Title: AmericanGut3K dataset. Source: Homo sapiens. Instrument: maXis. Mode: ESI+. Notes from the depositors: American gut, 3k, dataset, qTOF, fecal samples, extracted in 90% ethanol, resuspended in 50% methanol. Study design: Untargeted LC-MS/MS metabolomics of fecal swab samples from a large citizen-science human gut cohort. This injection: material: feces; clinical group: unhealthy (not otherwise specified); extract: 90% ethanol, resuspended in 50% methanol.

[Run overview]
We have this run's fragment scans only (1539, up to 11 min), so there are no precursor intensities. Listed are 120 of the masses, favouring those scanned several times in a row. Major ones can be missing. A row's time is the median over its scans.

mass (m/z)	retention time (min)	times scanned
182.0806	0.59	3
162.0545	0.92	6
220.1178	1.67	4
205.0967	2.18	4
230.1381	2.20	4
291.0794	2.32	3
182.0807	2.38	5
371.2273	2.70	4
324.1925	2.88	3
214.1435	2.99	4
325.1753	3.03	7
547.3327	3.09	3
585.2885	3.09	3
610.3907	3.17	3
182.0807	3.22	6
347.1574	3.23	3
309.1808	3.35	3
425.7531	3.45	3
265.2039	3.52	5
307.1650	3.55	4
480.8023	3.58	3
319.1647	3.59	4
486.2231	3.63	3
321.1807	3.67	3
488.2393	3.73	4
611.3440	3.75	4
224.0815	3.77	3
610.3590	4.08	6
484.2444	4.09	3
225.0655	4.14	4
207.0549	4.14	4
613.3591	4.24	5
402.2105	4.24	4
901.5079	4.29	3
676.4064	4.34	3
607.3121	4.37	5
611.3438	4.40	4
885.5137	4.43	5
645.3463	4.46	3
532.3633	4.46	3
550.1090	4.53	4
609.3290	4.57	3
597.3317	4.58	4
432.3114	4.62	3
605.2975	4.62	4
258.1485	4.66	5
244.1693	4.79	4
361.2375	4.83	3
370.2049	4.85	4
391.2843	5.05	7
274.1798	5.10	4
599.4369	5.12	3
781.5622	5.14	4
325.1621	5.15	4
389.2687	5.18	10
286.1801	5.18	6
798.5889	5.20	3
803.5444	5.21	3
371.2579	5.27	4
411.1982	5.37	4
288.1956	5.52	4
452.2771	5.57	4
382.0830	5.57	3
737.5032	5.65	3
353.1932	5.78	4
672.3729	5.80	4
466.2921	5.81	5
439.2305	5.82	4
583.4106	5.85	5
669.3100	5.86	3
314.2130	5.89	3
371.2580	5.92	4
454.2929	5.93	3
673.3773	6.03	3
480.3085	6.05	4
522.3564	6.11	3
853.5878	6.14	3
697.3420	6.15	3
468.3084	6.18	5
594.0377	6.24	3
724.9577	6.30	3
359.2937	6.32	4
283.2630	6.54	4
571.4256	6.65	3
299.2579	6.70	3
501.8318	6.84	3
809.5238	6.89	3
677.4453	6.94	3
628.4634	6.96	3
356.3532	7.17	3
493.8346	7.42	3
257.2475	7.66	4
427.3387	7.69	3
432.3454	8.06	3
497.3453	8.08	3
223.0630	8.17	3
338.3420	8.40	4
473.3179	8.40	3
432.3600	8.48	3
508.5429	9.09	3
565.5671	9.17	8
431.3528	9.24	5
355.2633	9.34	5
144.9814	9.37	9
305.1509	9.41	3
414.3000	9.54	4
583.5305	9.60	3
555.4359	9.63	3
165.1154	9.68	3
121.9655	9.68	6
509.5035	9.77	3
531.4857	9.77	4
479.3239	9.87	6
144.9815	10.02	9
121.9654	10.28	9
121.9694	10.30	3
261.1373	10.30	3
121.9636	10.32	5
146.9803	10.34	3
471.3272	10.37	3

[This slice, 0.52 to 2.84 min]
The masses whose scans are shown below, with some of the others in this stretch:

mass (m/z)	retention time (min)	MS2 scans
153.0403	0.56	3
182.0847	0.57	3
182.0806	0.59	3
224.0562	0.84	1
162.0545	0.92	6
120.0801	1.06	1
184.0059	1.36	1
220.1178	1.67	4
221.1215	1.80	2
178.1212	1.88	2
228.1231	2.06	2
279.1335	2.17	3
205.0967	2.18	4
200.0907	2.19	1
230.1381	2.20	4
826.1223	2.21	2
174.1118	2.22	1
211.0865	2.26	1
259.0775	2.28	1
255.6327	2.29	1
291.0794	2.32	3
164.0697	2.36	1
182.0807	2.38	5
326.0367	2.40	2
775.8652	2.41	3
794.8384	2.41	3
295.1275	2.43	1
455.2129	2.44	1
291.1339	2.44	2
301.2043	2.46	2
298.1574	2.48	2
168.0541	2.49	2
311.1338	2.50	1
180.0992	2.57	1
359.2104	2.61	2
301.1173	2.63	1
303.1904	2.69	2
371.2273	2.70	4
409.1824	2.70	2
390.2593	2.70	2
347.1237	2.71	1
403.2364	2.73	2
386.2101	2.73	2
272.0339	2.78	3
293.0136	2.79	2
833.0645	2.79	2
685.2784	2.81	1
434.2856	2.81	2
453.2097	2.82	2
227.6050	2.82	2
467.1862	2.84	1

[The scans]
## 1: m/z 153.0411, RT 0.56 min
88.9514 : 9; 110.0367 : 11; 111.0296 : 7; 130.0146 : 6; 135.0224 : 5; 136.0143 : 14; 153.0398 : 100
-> Tentative composition C5H5N4O2+. This scan alone may not settle the call.

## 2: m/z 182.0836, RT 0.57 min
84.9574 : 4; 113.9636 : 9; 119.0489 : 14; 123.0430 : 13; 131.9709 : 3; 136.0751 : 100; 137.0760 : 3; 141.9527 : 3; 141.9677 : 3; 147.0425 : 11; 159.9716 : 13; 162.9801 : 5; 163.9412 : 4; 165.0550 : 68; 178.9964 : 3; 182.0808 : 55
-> No formula scored well. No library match.

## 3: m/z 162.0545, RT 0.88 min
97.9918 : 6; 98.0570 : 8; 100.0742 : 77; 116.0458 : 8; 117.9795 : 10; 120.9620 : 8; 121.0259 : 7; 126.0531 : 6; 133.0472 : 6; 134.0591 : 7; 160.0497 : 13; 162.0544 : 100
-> Composition C9H8NO2+; not identified further. This scan alone may not settle the call.

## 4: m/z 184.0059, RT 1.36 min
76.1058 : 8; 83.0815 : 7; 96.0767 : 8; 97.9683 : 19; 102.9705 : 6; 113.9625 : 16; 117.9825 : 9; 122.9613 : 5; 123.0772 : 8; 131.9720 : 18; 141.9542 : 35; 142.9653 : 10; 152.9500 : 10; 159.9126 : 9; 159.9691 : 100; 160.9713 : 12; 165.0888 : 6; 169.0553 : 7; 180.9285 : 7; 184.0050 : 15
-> Reads as inorganic or metal-containing ion. Confidence 0.65.

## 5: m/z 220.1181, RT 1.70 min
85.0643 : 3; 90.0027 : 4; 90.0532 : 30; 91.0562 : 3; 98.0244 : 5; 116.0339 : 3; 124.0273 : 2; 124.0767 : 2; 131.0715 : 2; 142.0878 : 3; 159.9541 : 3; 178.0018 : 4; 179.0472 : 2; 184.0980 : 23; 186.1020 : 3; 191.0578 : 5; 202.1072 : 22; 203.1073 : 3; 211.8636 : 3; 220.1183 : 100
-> Composition C9H18NO5+; not identified further. This scan alone may not settle the call.

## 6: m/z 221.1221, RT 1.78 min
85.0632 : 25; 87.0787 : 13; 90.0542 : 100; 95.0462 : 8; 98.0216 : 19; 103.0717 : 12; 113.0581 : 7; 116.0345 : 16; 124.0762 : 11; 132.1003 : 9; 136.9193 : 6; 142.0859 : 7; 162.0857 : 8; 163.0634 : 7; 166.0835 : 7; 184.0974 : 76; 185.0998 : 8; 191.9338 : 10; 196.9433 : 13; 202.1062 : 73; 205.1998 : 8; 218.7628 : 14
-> Small ions: 90.0542 C3H8NO2+. No formula scored well. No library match.

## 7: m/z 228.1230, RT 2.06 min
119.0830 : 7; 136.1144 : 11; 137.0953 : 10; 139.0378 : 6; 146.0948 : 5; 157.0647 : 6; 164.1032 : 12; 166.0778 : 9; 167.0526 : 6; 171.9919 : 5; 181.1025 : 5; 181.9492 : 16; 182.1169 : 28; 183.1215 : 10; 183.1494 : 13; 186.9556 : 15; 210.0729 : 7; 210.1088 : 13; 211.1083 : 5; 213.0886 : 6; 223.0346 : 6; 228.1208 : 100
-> Composition C11H18NO4+; not identified further.

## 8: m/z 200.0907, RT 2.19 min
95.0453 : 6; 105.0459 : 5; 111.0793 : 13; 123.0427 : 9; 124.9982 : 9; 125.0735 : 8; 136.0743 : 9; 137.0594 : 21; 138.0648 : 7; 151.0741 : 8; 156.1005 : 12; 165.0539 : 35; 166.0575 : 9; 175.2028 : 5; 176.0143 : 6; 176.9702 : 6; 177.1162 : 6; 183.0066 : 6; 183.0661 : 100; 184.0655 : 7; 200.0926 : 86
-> Mass differences fit H2O + NH3 to 165.0539, CO2 to 156.1005. Small ions: 137.0594 C8H9O2+. No formula scored well. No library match.

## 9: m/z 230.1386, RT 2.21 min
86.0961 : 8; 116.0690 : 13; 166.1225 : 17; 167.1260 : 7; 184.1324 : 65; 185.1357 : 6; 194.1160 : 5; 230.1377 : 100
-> C11H20NO4+; most likely C11H19NO4 as [M+H]+. No structure assigned. Confidence 0.90. Likely class: Carboxylic acids and derivatives. This scan alone may not settle the call.
Peaks:
86.0961 = C5H12N+
166.1225 = C10H16NO+ (CH2O2 + H2O lost)
184.1324 = C10H18NO2+ (CH2O2 lost)
194.1160 = C11H16NO2+ (2 H2O lost)
230.1377 = C11H20NO4+ precursor
Ranked candidates for C11H19NO4 [M+H]+:
1-(5-carboxypentyl)pyrrolidine-2-carboxylic acid, O=C(O)CCCCCN1CCCC1C(=O)O: 44%
CC(C)CC(C(=O)O)N1CCCC1C(=O)O: 4%
none of these: 52%

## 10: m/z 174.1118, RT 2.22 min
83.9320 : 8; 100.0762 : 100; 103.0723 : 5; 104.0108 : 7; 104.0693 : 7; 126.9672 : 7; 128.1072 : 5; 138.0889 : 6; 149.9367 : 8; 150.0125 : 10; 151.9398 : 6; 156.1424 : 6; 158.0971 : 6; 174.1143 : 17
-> C8H16NO3+; most likely C8H15NO3 as [M+H]+. No structure assigned. This scan alone may not settle the call. Confidence 0.76.
Peaks:
100.0762 = C5H10NO+ (C3H6O2 lost)
104.0693 = C4H10NO2+ (C4H6O lost)
128.1072 = C7H14NO+ (CH2O2 lost)

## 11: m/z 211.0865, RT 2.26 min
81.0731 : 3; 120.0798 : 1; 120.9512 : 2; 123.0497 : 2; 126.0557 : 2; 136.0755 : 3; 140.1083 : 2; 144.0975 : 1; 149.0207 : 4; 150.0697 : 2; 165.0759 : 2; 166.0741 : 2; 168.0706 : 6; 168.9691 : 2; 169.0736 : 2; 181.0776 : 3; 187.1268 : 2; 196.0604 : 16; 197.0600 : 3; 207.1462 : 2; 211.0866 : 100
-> Tentative composition C13H11N2O+.

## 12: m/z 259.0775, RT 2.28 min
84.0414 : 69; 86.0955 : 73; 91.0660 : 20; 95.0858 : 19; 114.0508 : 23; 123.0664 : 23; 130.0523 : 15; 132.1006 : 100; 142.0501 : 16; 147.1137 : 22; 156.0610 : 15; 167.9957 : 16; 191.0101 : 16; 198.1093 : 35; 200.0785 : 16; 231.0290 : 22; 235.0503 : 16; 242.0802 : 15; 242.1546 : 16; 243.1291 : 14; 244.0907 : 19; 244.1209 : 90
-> No formula scored well. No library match.

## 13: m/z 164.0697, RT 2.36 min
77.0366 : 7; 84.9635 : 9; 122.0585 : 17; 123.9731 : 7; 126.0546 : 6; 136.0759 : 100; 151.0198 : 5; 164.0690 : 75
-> Tentative composition C9H10NO2+. This scan alone may not settle the call. Confidence 0.59.
Peaks:
126.0546 = C6H8NO2+ (C3H2 lost)
136.0759 = C8H10NO+ (CO lost)
164.0690 = C9H10NO2+ precursor

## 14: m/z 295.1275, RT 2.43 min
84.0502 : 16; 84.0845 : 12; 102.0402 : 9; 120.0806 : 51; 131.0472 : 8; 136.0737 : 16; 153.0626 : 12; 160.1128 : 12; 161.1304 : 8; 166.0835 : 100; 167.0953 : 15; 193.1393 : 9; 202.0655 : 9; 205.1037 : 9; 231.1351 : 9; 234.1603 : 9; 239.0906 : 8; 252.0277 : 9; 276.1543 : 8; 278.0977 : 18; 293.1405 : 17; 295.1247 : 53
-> Mass differences fit C5H7NO3 to 166.0835. Small ions: 120.0806 C8H10N+. Possible markers: 120.0806 (phenylalanine immonium). No formula scored well. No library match.

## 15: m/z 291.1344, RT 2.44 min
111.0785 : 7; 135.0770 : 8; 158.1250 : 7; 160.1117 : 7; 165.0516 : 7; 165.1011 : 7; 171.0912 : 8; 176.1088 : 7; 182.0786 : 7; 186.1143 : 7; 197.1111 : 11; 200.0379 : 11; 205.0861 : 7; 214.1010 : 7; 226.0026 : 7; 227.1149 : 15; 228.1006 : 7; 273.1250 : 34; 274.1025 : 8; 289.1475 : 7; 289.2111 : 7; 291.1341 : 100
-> Tentative composition C15H19N2O4+. This scan alone may not settle the call.

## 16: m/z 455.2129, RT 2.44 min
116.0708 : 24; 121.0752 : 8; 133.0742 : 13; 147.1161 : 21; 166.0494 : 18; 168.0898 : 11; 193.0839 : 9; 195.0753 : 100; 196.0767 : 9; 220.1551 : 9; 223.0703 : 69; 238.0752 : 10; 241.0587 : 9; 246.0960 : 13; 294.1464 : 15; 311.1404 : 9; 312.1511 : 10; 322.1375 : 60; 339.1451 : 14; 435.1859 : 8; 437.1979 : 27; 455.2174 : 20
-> Small ions: 147.1161 C11H15+, 121.0752 C7H9N2+. No formula scored well. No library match.

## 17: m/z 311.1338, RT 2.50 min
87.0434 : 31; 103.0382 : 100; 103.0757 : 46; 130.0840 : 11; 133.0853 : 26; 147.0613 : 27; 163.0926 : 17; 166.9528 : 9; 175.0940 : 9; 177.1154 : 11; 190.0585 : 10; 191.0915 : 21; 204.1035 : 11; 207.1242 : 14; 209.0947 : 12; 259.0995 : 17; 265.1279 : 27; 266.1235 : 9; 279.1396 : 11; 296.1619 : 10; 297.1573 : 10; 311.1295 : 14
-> Tentative composition C12H23O9+. This scan alone may not settle the call. Confidence 0.87.
Peaks:
87.0434 = C4H7O2+
103.0382 = C4H7O3+
103.0757 = C5H11O2+
133.0853 = C6H13O3+
191.0915 = C8H15O5+
265.1279 = C11H21O7+ (CH2O2 lost)
311.1295 = C12H23O9+ precursor

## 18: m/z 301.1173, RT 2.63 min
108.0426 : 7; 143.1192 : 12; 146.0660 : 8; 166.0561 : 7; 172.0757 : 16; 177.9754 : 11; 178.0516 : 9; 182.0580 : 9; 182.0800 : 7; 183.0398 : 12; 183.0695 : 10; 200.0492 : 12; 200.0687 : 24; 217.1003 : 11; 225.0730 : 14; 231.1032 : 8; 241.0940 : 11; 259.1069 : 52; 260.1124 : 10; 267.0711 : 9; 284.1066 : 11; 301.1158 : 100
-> Tentative composition C16H17N2O4+. This scan alone may not settle the call.

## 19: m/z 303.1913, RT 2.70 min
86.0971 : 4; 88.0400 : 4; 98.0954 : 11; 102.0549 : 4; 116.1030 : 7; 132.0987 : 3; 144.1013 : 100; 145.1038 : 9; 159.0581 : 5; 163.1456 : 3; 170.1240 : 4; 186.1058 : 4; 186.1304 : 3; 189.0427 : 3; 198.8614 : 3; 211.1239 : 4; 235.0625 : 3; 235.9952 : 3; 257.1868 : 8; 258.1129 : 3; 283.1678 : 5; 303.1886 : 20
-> C14H27N2O5+; most likely C14H26N2O5 as [M+H]+. No structure assigned. Confidence 0.82.
Peaks:
98.0954 = C6H12N+
144.1013 = C7H14NO2+
303.1886 = C14H27N2O5+ precursor

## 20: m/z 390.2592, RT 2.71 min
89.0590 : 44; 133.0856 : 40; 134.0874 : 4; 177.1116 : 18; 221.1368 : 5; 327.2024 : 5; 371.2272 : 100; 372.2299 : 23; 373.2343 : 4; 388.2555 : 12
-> Small ions: 133.0856 C6H13O3+, 89.0590 C4H9O2+. Possible markers: 133.0856 (polyethylene glycol unit), 89.0590 (polyethylene glycol unit). No formula scored well. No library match.

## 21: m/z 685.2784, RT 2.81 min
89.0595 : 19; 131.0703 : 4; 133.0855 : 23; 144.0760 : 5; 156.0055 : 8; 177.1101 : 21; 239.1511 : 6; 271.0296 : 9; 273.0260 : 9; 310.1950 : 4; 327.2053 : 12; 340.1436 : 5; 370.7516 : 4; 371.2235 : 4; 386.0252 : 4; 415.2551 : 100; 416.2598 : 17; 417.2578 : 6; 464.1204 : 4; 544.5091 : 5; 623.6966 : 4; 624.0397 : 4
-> Small ions: 133.0855 C6H13O3+, 89.0595 C4H9O2+. Possible markers: 133.0855 (polyethylene glycol unit), 89.0595 (polyethylene glycol unit). No formula scored well. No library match.

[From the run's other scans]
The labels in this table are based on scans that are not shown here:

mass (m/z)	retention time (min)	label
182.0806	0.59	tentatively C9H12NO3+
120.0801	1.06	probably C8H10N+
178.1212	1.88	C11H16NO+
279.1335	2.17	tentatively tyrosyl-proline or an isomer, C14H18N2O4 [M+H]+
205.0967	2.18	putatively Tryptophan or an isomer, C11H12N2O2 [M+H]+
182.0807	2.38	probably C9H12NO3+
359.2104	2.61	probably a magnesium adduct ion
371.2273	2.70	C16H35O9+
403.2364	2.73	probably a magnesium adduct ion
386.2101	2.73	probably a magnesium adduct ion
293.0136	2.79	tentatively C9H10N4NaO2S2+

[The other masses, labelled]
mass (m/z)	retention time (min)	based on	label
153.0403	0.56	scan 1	tentatively C5H5N4O2+
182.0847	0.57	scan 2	unlabelled
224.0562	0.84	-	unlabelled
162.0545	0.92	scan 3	probably C9H8NO2+
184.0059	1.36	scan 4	probably an inorganic or metal-containing ion
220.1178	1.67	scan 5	probably C9H18NO5+
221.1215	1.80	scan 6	unlabelled
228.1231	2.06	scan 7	probably C11H18NO4+
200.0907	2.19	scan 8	unlabelled
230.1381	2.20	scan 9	probably C11H19NO4 [M+H]+
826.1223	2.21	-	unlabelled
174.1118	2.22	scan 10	probably C8H15NO3 [M+H]+
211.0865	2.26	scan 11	tentatively C13H11N2O+
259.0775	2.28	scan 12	unlabelled
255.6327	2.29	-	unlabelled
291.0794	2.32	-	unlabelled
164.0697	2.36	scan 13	tentatively C9H10NO2+
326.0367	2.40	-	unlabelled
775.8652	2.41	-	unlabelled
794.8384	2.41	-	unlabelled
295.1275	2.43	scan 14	unlabelled
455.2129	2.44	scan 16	unlabelled
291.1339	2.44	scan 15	tentatively C15H19N2O4+
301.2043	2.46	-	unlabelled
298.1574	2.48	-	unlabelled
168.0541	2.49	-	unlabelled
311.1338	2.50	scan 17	tentatively C12H23O9+
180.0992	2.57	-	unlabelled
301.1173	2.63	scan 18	tentatively C16H17N2O4+
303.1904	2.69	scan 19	probably C14H26N2O5 [M+H]+
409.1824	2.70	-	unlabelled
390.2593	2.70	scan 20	unlabelled
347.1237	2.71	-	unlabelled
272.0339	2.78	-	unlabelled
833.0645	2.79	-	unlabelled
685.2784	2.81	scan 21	unlabelled
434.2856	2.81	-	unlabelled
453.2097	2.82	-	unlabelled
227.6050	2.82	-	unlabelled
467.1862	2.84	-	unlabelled